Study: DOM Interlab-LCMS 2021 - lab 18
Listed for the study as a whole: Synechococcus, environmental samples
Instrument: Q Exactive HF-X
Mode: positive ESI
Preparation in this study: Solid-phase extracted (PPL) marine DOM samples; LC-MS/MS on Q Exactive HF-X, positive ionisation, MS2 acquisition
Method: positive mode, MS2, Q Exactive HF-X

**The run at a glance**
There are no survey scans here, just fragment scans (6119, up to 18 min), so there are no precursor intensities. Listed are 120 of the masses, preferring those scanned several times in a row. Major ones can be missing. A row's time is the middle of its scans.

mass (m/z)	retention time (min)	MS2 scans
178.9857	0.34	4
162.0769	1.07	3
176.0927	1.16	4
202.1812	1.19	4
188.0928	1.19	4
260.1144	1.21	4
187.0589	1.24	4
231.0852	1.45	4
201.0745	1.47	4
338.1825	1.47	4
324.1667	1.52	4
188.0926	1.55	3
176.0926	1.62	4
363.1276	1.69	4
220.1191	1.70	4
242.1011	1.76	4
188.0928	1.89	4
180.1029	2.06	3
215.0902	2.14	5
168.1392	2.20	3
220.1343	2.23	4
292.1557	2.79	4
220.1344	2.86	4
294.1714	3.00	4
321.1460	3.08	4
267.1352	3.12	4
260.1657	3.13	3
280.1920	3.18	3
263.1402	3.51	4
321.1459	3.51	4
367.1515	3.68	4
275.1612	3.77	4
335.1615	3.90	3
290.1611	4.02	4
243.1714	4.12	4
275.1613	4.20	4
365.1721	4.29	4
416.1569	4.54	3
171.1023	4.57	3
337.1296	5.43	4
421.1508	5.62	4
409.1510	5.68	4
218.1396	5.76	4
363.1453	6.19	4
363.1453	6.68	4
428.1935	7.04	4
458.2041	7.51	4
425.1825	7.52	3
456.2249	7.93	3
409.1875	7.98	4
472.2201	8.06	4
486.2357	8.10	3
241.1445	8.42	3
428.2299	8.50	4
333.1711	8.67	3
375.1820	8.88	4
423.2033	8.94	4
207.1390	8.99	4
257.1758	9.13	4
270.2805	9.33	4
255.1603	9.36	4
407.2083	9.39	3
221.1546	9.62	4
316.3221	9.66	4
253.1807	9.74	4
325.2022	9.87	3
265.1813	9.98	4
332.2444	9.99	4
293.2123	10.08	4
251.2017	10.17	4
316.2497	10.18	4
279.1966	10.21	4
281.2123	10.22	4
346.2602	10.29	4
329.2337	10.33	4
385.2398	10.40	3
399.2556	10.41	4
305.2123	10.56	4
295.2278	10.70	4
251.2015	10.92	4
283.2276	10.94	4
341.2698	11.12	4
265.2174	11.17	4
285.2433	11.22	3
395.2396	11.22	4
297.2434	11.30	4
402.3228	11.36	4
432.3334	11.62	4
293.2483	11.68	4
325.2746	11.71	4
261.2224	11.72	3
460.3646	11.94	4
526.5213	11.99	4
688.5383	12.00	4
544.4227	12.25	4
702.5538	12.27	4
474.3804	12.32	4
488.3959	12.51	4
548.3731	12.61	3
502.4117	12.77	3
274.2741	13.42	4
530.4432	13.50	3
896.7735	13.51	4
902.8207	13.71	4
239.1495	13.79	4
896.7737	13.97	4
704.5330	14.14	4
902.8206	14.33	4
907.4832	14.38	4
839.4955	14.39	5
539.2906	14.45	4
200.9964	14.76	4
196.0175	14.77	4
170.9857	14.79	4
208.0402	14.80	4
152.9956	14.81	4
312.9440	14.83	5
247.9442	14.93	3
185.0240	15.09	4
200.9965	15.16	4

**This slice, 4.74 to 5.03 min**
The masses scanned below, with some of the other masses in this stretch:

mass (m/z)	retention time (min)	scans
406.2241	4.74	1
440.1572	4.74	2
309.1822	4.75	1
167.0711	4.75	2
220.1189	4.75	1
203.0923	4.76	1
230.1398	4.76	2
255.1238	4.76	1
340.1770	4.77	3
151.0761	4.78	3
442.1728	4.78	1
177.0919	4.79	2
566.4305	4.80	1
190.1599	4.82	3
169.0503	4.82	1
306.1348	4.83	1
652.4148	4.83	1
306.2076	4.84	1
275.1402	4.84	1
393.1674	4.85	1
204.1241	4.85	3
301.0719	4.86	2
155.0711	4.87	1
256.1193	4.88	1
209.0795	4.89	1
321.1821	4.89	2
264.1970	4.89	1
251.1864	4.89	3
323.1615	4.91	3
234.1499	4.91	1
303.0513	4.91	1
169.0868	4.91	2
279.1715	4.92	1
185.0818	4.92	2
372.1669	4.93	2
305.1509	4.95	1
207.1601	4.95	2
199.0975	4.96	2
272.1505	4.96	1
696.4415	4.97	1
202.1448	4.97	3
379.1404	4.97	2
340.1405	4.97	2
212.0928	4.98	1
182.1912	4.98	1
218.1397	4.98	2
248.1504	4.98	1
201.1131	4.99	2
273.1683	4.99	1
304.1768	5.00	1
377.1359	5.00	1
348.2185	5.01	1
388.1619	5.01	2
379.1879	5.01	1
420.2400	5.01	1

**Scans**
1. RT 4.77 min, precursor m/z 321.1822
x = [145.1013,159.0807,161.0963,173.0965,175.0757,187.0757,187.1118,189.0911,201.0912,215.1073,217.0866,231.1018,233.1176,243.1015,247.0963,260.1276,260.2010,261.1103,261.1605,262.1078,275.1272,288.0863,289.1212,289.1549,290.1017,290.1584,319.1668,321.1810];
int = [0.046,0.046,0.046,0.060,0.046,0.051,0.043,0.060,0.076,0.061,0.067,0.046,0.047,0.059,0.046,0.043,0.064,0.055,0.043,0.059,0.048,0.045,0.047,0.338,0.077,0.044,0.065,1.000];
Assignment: Tentative composition C17H25N2O4+.
Peak formulas, by exact mass: m/z 321.1810 C17H25N2O4+ precursor | m/z 289.1549 C16H21N2O3+ (loss of CH4O) | m/z 275.1272 C16H19O4+ (loss of CH6N2) | m/z 262.1078 C14H16NO4+ (loss of C3H9N) | m/z 261.1605 C15H21N2O2+ (loss of C2H4O2) | m/z 260.1276 C15H18NO3+ (loss of C2H7NO) | m/z 247.0963 C14H15O4+ (loss of C3H10N2) | m/z 243.1015 C15H15O3+ | m/z 233.1176 C14H17O3+ (loss of C3H8N2O) | m/z 231.1018 C14H15O3+ (loss of C3H10N2O) | m/z 217.0866 C13H13O3+ | m/z 215.1073 C14H15O2+ | m/z 201.0912 C13H13O2+ | m/z 189.0911 C12H13O2+ | m/z 187.1118 C13H15O+ | m/z 187.0757 C12H11O2+ | m/z 175.0757 C11H11O2+ | m/z 173.0965 C12H13O+ | m/z 161.0963 C11H13O+ | m/z 159.0807 C11H11O+ | m/z 145.1013 C11H13+

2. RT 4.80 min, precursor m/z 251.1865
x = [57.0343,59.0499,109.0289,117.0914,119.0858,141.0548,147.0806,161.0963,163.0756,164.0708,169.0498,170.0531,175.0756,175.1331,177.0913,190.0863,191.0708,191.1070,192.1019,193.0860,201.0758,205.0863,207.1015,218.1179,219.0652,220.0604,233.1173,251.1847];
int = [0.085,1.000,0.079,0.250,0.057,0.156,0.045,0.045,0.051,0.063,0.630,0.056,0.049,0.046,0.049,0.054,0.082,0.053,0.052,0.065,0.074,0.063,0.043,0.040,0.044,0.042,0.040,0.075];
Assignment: Tentatively Tetrapropylene glycol, CC(O)COC(C)COC(C)COC(C)CO (C12H26O5, [M+H]+). Likely class: Organooxygen compounds.
Candidates for C12H26O5 [M+H]+, with the chance of each: Tetrapropylene glycol, CC(O)COC(C)COC(C)COC(C)CO (69%) | CC(O)COC(C)COCC(C)OCC(C)O (4%) | other (27%)
Peak formulas, by exact mass: m/z 251.1847 C12H27O5+ precursor | m/z 175.1331 C9H19O3+ (loss of C3H8O2) | m/z 119.0858 C9H11+ | m/z 117.0914 C6H13O2+ | m/z 59.0499 C3H7O+ | m/z 57.0343 C3H5O+

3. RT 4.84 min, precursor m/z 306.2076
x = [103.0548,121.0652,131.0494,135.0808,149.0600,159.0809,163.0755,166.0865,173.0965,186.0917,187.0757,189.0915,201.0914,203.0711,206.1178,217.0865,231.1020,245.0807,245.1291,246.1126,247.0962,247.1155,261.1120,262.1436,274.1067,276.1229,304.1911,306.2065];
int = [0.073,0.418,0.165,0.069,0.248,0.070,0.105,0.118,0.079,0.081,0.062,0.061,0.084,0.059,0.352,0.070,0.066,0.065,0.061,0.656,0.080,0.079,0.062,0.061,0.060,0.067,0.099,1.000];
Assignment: The ion is C18H28NO3+.
Peak formulas, by exact mass: m/z 306.2065 C18H28NO3+ precursor | m/z 262.1436 C15H20NO3+ (loss of C3H8) | m/z 206.1178 C12H16NO2+ | m/z 189.0915 C12H13O2+ | m/z 173.0965 C12H13O+ | m/z 166.0865 C9H12NO2+ | m/z 163.0755 C10H11O2+ | m/z 159.0809 C11H11O+ | m/z 149.0600 C9H9O2+ | m/z 135.0808 C9H11O+ | m/z 131.0494 C9H7O+ | m/z 121.0652 C8H9O+ | m/z 103.0548 C8H7+

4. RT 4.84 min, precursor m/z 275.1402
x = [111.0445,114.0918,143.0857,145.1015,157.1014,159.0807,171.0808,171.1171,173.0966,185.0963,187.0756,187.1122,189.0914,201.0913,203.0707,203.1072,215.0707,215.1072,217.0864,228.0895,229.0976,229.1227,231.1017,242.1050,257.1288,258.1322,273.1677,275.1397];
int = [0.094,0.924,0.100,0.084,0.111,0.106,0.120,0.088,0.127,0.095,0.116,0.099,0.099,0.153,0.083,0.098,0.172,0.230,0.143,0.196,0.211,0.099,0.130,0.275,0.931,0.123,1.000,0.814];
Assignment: Tentative composition C15H19N2O3+. The call may need more than this one scan.
Peak formulas, by exact mass: m/z 275.1397 C15H19N2O3+ precursor | m/z 257.1288 C15H17N2O2+ (loss of H2O) | m/z 242.1050 C14H14N2O2+• | m/z 231.1017 C14H15O3+ (loss of CH4N2) | m/z 229.0976 C13H13N2O2+ (loss of C2H6O) | m/z 228.0895 C13H12N2O2+• | m/z 217.0864 C13H13O3+ (loss of C2H6N2) | m/z 215.1072 C14H15O2+ (loss of CH4N2O) | m/z 215.0707 C13H11O3+ (loss of C2H8N2) | m/z 203.1072 C13H15O2+ (loss of C2H4N2O) | m/z 203.0707 C12H11O3+ (loss of C3H8N2) | m/z 201.0913 C13H13O2+ (loss of C2H6N2O) | m/z 189.0914 C12H13O2+ (loss of C3H6N2O) | m/z 187.1122 C13H15O+ (loss of C2H4N2O2) | m/z 187.0756 C12H11O2+ (loss of C3H8N2O) | m/z 185.0963 C13H13O+ (loss of C2H6N2O2) | m/z 173.0966 C12H13O+ | m/z 171.1171 C13H15+ | m/z 171.0808 C12H11O+ | m/z 159.0807 C11H11O+ | m/z 157.1014 C12H13+ | m/z 145.1015 C11H13+ | m/z 143.0857 C11H11+ | m/z 114.0918 C6H12NO+ | m/z 111.0445 C6H7O2+

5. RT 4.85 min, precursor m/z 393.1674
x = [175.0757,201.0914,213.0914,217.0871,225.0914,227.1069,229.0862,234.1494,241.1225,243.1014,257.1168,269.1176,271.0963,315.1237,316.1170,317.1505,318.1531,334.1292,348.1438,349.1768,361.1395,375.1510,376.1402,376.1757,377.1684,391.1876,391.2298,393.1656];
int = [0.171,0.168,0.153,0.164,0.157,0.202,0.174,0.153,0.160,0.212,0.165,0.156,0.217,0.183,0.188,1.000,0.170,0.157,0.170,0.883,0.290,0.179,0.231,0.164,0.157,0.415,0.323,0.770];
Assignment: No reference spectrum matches. Formula: undetermined. Mass differences fit NH3 to 376.1402, CH4O to 361.1395, CO2 to 349.1768, CH3NO to 348.1438.

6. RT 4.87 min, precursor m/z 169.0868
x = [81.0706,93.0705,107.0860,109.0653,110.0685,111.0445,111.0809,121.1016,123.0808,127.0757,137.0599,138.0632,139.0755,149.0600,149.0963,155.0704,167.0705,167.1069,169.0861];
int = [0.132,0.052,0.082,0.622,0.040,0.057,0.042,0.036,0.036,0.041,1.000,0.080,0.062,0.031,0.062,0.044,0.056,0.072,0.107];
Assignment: The ion is C9H13O3+.
Peak formulas, by exact mass: m/z 169.0861 C9H13O3+ precursor | m/z 155.0704 C8H11O3+ (loss of CH2) | m/z 139.0755 C8H11O2+ (loss of CH2O) | m/z 137.0599 C8H9O2+ (loss of CH4O) | m/z 127.0757 C7H11O2+ (loss of C2H2O) | m/z 111.0809 C7H11O+ (loss of C2H2O2) | m/z 111.0445 C6H7O2+ (loss of C3H6O) | m/z 109.0653 C7H9O+ (loss of C2H4O2) | m/z 107.0860 C8H11+ (loss of CH2O3) | m/z 93.0705 C7H9+ (loss of C2H4O3) | m/z 81.0706 C6H9+ (loss of C3H4O3)

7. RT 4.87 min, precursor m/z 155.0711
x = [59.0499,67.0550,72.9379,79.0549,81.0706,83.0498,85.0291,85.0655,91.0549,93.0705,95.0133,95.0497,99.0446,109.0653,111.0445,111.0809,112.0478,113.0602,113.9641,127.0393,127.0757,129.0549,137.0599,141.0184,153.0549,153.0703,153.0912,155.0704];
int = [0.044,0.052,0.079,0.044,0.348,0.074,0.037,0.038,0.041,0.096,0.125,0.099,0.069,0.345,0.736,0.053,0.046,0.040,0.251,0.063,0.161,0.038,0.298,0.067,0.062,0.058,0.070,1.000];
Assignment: The ion is C8H11O3+.
Peak formulas, by exact mass: m/z 155.0704 C8H11O3+ precursor | m/z 137.0599 C8H9O2+ (loss of H2O) | m/z 129.0549 C6H9O3+ (loss of C2H2) | m/z 127.0757 C7H11O2+ (loss of CO) | m/z 127.0393 C6H7O3+ (loss of C2H4) | m/z 113.0602 C6H9O2+ (loss of C2H2O) | m/z 111.0809 C7H11O+ (loss of CO2) | m/z 111.0445 C6H7O2+ (loss of C2H4O) | m/z 109.0653 C7H9O+ (loss of CH2O2) | m/z 99.0446 C5H7O2+ (loss of C3H4O) | m/z 95.0497 C6H7O+ (loss of C2H4O2) | m/z 95.0133 C5H3O2+ (loss of C3H8O) | m/z 93.0705 C7H9+ (loss of CH2O3) | m/z 91.0549 C7H7+ (loss of CH2O2 + H2O) | m/z 85.0655 C5H9O+ (loss of C3H2O2) | m/z 85.0291 C4H5O2+ (loss of C4H6O) | m/z 83.0498 C5H7O+ (loss of C3H4O2) | m/z 81.0706 C6H9+ (loss of C2H2O3) | m/z 79.0549 C6H7+ (loss of C2H4O3) | m/z 67.0550 C5H7+ (loss of C3H4O3) | m/z 59.0499 C3H7O+ (loss of C5H4O2)

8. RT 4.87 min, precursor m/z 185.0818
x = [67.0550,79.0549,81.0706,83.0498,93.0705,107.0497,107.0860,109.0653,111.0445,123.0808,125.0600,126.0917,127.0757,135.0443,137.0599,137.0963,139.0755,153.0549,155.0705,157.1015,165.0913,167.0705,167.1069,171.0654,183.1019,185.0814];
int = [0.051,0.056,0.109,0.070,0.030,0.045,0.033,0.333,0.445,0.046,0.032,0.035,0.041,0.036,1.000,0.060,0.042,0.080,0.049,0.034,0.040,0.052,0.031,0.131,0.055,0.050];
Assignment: Ion C9H13O4+, likely [M+H]+ of C9H12O4; structure open.
Peak formulas, by exact mass: m/z 185.0814 C9H13O4+ precursor | m/z 171.0654 C8H11O4+ (loss of CH2) | m/z 167.0705 C9H11O3+ (loss of H2O) | m/z 155.0705 C8H11O3+ (loss of CH2O) | m/z 153.0549 C8H9O3+ (loss of CH4O) | m/z 139.0755 C8H11O2+ (loss of CH2O2) | m/z 137.0599 C8H9O2+ (loss of CH4O2) | m/z 127.0757 C7H11O2+ (loss of C2H2O2) | m/z 123.0808 C8H11O+ (loss of CH2O3) | m/z 111.0445 C6H7O2+ (loss of C3H6O2) | m/z 109.0653 C7H9O+ (loss of C2H4O3) | m/z 107.0497 C7H7O+ (loss of C2H6O3) | m/z 83.0498 C5H7O+ | m/z 81.0706 C6H9+ | m/z 79.0549 C6H7+ | m/z 67.0550 C5H7+

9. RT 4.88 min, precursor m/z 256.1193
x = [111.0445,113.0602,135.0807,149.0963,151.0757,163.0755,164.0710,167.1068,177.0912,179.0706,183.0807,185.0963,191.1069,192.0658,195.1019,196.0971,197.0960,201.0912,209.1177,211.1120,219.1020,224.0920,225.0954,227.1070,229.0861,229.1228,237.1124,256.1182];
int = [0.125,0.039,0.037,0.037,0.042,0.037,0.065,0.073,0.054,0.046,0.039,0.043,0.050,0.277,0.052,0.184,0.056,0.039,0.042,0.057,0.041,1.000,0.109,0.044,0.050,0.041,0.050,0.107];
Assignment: Ion C12H18NO5+, likely [M+H]+ of C12H17NO5; structure open.
Peak formulas, by exact mass: m/z 256.1182 C12H18NO5+ precursor | m/z 224.0920 C11H14NO4+ (loss of CH4O) | m/z 196.0971 C10H14NO3+ (loss of C2H4O2) | m/z 195.1019 C11H15O3+ (loss of CH3NO2) | m/z 192.0658 C10H10NO3+ | m/z 179.0706 C10H11O3+ (loss of C2H7NO2) | m/z 177.0912 C11H13O2+ (loss of CH5NO3) | m/z 167.1068 C10H15O2+ (loss of C2H3NO3) | m/z 164.0710 C9H10NO2+ (loss of C3H8O3) | m/z 151.0757 C9H11O2+ | m/z 111.0445 C6H7O2+

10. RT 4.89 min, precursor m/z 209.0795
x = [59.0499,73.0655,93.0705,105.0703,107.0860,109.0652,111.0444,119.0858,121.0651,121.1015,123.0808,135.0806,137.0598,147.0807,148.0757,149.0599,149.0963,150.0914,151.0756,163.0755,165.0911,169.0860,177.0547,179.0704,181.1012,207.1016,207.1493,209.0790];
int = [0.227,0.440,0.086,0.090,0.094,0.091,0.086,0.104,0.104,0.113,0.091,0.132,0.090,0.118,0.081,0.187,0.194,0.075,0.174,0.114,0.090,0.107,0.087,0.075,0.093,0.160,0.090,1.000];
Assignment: Tentative composition C9H14NaO4+.
Peak formulas, by exact mass: m/z 209.0790 C9H14NaO4+ precursor | m/z 169.0860 C9H13O3+ (loss of HNaO) | m/z 151.0756 C9H11O2+ | m/z 149.0599 C9H9O2+ | m/z 137.0598 C8H9O2+ | m/z 135.0806 C9H11O+ | m/z 123.0808 C8H11O+ (loss of CH3NaO3) | m/z 121.0651 C8H9O+ | m/z 111.0444 C6H7O2+ (loss of C3H7NaO2) | m/z 109.0652 C7H9O+ | m/z 107.0860 C8H11+ | m/z 105.0703 C8H9+ | m/z 93.0705 C7H9+ | m/z 73.0655 C4H9O+ | m/z 59.0499 C3H7O+

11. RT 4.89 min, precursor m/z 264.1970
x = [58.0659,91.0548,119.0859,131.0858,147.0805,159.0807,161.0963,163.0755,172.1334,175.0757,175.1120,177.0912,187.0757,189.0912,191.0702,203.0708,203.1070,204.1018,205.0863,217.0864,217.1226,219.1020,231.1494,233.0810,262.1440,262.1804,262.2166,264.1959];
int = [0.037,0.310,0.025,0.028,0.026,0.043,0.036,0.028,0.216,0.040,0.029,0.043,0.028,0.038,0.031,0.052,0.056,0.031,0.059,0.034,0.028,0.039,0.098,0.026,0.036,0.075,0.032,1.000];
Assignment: Ion C16H26NO2+, likely [M]+ of C16H26NO2; structure open.

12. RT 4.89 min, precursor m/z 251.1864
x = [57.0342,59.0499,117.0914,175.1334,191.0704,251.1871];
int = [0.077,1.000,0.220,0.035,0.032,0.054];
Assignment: Tentatively Tetrapropylene glycol, CC(O)COC(C)COC(C)COC(C)CO (C12H26O5, [M+H]+). Likely class: Organooxygen compounds.
Candidates for C12H26O5 [M+H]+, with the chance of each: Tetrapropylene glycol, CC(O)COC(C)COC(C)COC(C)CO (51%) | CC(O)COCC(C)OC(C)COCC(C)O (7%) | 1-[2-[2-(2-hydroxypropoxy)propoxy]propoxy]propan-2-ol, CC(O)COCC(C)OCC(C)OCC(C)O (6%) | 3-[3-[3-(3-hydroxypropoxy)propoxy]propoxy]propan-1-ol, OCCCOCCCOCCCOCCCO (4%) | other (32%)
Peak formulas, by exact mass: m/z 251.1871 C12H27O5+ precursor | m/z 117.0914 C6H13O2+ | m/z 59.0499 C3H7O+ | m/z 57.0342 C3H5O+

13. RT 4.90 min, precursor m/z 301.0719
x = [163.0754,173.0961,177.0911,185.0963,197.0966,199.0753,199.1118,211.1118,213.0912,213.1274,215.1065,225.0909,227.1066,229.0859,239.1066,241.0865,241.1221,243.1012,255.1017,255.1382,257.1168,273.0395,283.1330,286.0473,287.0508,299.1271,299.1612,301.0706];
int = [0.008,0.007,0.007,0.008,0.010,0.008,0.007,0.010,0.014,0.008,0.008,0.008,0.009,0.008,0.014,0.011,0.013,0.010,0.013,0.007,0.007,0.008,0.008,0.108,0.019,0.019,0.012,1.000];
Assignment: The ion is C16H13O6+. Likely class: Flavonoids.
Peak formulas, by exact mass: m/z 301.0706 C16H13O6+ precursor | m/z 286.0473 C15H10O6+• | m/z 273.0395 C14H9O6+ (loss of C2H4) | m/z 229.0859 C14H13O3+ (loss of C2O3) | m/z 213.0912 C14H13O2+ (loss of C2O4) | m/z 199.0753 C13H11O2+ | m/z 185.0963 C13H13O+

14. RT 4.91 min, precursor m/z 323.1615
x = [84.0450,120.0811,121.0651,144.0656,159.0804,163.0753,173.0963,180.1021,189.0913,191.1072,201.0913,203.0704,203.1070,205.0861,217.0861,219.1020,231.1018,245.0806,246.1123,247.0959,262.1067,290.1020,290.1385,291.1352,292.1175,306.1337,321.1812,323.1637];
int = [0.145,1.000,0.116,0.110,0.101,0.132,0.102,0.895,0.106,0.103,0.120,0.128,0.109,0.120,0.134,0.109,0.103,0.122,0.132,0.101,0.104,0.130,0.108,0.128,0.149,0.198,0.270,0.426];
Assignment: Tentative composition C16H23N2O5+.
Peak formulas, by exact mass: m/z 323.1637 C16H23N2O5+ precursor | m/z 306.1337 C16H20NO5+ (loss of NH3) | m/z 292.1175 C15H18NO5+ (loss of CH5N) | m/z 291.1352 C15H19N2O4+ (loss of CH4O) | m/z 262.1067 C14H16NO4+ (loss of C2H7NO) | m/z 247.0959 C14H15O4+ (loss of C2H8N2O) | m/z 246.1123 C14H16NO3+ (loss of C2H7NO2) | m/z 245.0806 C14H13O4+ | m/z 231.1018 C14H15O3+ (loss of C2H8N2O2) | m/z 219.1020 C13H15O3+ | m/z 217.0861 C13H13O3+ | m/z 205.0861 C12H13O3+ | m/z 203.1070 C13H15O2+ | m/z 203.0704 C12H11O3+ | m/z 201.0913 C13H13O2+ | m/z 191.1072 C12H15O2+ | m/z 189.0913 C12H13O2+ | m/z 180.1021 C10H14NO2+ | m/z 173.0963 C12H13O+ | m/z 163.0753 C10H11O2+ | m/z 159.0804 C11H11O+ | m/z 144.0656 C6H10NO3+ | m/z 121.0651 C8H9O+ | m/z 120.0811 C8H10N+ | m/z 84.0450 C4H6NO+

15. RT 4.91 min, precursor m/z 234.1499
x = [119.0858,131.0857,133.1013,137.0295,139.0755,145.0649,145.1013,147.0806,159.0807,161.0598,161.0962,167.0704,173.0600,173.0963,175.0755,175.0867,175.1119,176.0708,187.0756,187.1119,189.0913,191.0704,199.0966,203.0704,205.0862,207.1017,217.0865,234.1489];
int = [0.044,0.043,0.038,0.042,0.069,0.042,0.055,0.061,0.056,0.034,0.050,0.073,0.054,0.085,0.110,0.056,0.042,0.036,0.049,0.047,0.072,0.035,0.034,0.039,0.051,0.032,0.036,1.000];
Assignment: Tentative composition C14H20NO2+.
Peak formulas, by exact mass: m/z 234.1489 C14H20NO2+ precursor | m/z 189.0913 C12H13O2+ (loss of C2H7N) | m/z 187.1119 C13H15O+ (loss of CH5NO) | m/z 176.0708 C10H10NO2+ (loss of C4H10) | m/z 175.1119 C12H15O+ (loss of C2H5NO) | m/z 175.0755 C11H11O2+ (loss of C3H9N) | m/z 173.0963 C12H13O+ (loss of C2H7NO) | m/z 161.0962 C11H13O+ (loss of C3H7NO) | m/z 161.0598 C10H9O2+ (loss of C4H11N) | m/z 159.0807 C11H11O+ (loss of C3H9NO) | m/z 147.0806 C10H11O+ (loss of C4H9NO) | m/z 145.1013 C11H13+ (loss of C3H7NO2) | m/z 145.0649 C10H9O+ (loss of C4H11NO) | m/z 139.0755 C8H11O2+ (loss of C6H9N) | m/z 133.1013 C10H13+ | m/z 131.0857 C10H11+ | m/z 119.0858 C9H11+

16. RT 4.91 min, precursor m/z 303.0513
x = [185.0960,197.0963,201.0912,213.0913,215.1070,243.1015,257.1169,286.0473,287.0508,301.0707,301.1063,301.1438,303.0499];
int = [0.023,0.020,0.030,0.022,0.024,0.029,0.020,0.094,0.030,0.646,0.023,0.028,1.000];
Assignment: Tentative composition C15H11O7+.

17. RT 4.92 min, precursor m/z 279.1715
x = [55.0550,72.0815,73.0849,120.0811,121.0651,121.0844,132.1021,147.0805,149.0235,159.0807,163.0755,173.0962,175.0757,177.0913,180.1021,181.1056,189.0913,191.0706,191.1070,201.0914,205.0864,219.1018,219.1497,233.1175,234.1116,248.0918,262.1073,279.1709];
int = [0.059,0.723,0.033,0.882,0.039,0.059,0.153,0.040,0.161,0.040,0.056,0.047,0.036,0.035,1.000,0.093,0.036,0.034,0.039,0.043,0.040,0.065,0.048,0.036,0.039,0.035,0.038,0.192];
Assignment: Tentatively COC(=O)C(Cc1ccccc1)NC(=O)C(N)C(C)C or a related isomer (C15H22N2O3, [M+H]+). Likely class: Carboxylic acids and derivatives.
Peak formulas, by exact mass: m/z 279.1709 C15H23N2O3+ precursor | m/z 219.1497 C13H19N2O+ (loss of C2H4O2) | m/z 219.1018 C13H15O3+ (loss of C2H8N2) | m/z 201.0914 C13H13O2+ | m/z 180.1021 C10H14NO2+ (loss of C5H9NO) | m/z 173.0962 C12H13O+ | m/z 163.0755 C10H11O2+ | m/z 149.0235 C8H5O3+ | m/z 132.1021 C6H14NO2+ | m/z 120.0811 C8H10N+ | m/z 72.0815 C4H10N+ | m/z 55.0550 C4H7+

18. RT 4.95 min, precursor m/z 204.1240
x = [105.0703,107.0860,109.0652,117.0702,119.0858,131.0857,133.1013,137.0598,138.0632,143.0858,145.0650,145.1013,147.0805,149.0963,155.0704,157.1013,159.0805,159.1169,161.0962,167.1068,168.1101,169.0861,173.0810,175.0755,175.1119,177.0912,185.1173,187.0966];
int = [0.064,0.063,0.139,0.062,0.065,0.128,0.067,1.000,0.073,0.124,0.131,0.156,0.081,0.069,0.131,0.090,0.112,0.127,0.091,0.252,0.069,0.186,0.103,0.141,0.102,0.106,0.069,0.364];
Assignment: Ion C9H18NO4+, likely [M+NH4]+ of C9H14O4; structure open.
Peak formulas, by exact mass: m/z 187.0966 C9H15O4+ (loss of NH3) | m/z 173.0810 C8H13O4+ (loss of CH5N) | m/z 169.0861 C9H13O3+ (loss of H2O + NH3) | m/z 155.0704 C8H11O3+ | m/z 137.0598 C8H9O2+ | m/z 109.0652 C7H9O+ | m/z 107.0860 C8H11+ | m/z 105.0703 C8H9+

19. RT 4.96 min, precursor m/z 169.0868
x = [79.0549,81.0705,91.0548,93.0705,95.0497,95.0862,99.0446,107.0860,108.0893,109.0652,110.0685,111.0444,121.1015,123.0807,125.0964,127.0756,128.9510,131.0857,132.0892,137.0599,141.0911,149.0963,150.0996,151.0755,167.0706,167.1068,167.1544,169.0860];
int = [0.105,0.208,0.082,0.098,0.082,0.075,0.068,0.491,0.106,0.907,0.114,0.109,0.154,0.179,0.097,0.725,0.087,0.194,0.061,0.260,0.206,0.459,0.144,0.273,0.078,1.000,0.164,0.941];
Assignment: Ion C9H13O3+, likely [M+H]+ of C9H12O3; structure open.
Candidates for C9H12O3 [M+H]+, with the chance of each: methylhexahydrophthalic anhydride, CC12CCCCC1C(=O)OC2=O (10%) | (6-methyl-4,5-dihydrooxepin-3-yl) acetate, CC(=O)OC1=COC=C(C)CC1 (3%) | other (87%)
Peak formulas, by exact mass: m/z 169.0860 C9H13O3+ precursor | m/z 151.0755 C9H11O2+ (loss of H2O) | m/z 141.0911 C8H13O2+ (loss of CO) | m/z 137.0599 C8H9O2+ (loss of CH4O) | m/z 127.0756 C7H11O2+ (loss of C2H2O) | m/z 125.0964 C8H13O+ (loss of CO2) | m/z 123.0807 C8H11O+ (loss of CH2O2) | m/z 111.0444 C6H7O2+ (loss of C3H6O) | m/z 109.0652 C7H9O+ (loss of C2H4O2) | m/z 107.0860 C8H11+ (loss of CH2O3) | m/z 99.0446 C5H7O2+ (loss of C4H6O) | m/z 95.0862 C7H11+ (loss of C2H2O3) | m/z 95.0497 C6H7O+ (loss of C3H6O2) | m/z 93.0705 C7H9+ (loss of C2H4O3) | m/z 91.0548 C7H7+ (loss of C2H6O3) | m/z 81.0705 C6H9+ (loss of C3H4O3) | m/z 79.0549 C6H7+ (loss of C3H6O3)

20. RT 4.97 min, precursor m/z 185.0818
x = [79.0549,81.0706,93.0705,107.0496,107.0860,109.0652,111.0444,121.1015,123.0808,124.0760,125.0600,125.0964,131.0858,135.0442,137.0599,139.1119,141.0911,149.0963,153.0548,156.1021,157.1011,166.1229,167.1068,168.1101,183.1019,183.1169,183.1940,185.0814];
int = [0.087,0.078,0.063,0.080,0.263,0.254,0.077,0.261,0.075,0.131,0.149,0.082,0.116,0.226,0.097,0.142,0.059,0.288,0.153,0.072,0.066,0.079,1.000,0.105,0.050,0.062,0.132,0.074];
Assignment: The ion is C9H13O4+.

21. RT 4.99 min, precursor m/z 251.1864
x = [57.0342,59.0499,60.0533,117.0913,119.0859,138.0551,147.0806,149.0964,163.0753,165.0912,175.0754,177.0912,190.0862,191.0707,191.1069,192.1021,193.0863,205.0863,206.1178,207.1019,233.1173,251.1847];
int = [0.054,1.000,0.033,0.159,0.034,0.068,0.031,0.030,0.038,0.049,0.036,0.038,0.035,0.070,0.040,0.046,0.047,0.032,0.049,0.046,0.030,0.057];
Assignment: Tentatively Tetrapropylene glycol, CC(O)COC(C)COC(C)COC(C)CO (C12H26O5, [M+H]+). Likely class: Organooxygen compounds.
Candidates for C12H26O5 [M+H]+, with the chance of each: Tetrapropylene glycol, CC(O)COC(C)COC(C)COC(C)CO (69%) | CC(O)COC(C)COCC(C)OCC(C)O (4%) | other (27%)
Peak formulas, by exact mass: m/z 251.1847 C12H27O5+ precursor | m/z 117.0913 C6H13O2+ | m/z 59.0499 C3H7O+ | m/z 57.0342 C3H5O+

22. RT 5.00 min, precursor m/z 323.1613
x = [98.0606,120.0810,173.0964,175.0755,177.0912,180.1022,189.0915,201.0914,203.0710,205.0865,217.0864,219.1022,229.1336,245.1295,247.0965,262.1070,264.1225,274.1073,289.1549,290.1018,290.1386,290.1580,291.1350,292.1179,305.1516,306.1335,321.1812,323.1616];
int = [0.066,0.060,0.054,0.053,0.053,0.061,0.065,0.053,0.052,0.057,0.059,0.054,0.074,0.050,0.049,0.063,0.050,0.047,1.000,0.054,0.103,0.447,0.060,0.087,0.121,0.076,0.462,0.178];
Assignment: Tentative composition C16H23N2O5+.

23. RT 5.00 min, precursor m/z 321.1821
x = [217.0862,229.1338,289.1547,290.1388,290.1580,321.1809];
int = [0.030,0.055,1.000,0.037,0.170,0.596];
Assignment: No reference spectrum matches. Candidate ion formulas, none certain: C17H25N2O4+ 0.30. Mass differences fit CH4O to 289.1547.

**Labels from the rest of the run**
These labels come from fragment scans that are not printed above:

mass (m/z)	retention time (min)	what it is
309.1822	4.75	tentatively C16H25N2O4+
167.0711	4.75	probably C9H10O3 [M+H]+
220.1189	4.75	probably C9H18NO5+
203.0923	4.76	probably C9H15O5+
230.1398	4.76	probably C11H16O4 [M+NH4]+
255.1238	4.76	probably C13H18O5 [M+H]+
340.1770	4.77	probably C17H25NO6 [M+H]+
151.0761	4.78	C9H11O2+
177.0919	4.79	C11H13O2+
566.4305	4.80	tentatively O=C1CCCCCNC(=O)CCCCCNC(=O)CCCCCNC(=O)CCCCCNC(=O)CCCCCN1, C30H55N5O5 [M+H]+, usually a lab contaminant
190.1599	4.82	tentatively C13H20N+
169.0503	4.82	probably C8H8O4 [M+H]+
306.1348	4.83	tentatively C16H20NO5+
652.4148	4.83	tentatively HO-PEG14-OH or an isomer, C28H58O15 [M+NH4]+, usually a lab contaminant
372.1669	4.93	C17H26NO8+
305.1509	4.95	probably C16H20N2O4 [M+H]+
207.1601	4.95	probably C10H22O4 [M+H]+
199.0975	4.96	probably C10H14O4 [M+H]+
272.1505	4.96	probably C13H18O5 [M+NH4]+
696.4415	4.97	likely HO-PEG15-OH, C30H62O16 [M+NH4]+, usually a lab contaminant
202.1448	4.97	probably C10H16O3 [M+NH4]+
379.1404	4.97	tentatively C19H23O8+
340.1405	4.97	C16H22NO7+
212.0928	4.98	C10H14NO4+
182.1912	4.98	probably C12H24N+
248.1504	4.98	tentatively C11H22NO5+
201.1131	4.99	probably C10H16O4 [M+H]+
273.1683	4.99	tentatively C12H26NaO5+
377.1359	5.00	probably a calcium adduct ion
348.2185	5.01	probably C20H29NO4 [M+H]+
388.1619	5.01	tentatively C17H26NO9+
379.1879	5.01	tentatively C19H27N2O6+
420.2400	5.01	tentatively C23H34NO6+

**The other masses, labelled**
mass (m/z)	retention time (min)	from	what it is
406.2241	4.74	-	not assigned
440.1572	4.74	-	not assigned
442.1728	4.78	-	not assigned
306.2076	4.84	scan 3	C18H28NO3+
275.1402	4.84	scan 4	tentatively C15H19N2O3+
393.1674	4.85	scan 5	not assigned
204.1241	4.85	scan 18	probably C9H14O4 [M+NH4]+
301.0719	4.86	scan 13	C16H13O6+
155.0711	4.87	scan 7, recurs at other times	C8H11O3+ (perhaps background, or a peak's tail)
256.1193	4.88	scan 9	probably C12H17NO5 [M+H]+
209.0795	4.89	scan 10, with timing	probably [M+Na]+ of the molecule that gives 204.1241 (C9H14O4)
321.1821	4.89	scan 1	tentatively C17H25N2O4+
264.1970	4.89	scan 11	probably C16H26NO2 [M]+
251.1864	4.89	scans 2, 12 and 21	tentatively Tetrapropylene glycol, C12H26O5 [M+H]+, usually a lab contaminant
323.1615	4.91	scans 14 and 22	tentatively C16H23N2O5+
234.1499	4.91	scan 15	tentatively C14H20NO2+
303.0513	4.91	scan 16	tentatively C15H11O7+
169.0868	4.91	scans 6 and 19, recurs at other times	probably C9H12O3 [M+H]+ (perhaps background, or a peak's tail)
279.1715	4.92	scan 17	tentatively COC(=O)C(Cc1ccccc1)NC(=O)C(N)C(C)C or an isomer, C15H22N2O3 [M+H]+
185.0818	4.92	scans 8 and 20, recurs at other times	probably C9H12O4 [M+H]+ (perhaps background, or a peak's tail)
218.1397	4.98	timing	probably [M+NH4]+ of the molecule that gives 201.1131 (C10H16O4)
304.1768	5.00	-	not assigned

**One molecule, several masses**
- At 4.85 min, 2 masses probably come from one molecule, C9H14O4: 204.1241 [M+NH4]+ and 209.0795 [M+Na]+.
- At 4.99 min, 2 masses probably come from one molecule, C10H16O4: 201.1131 [M+H]+ and 218.1397 [M+NH4]+.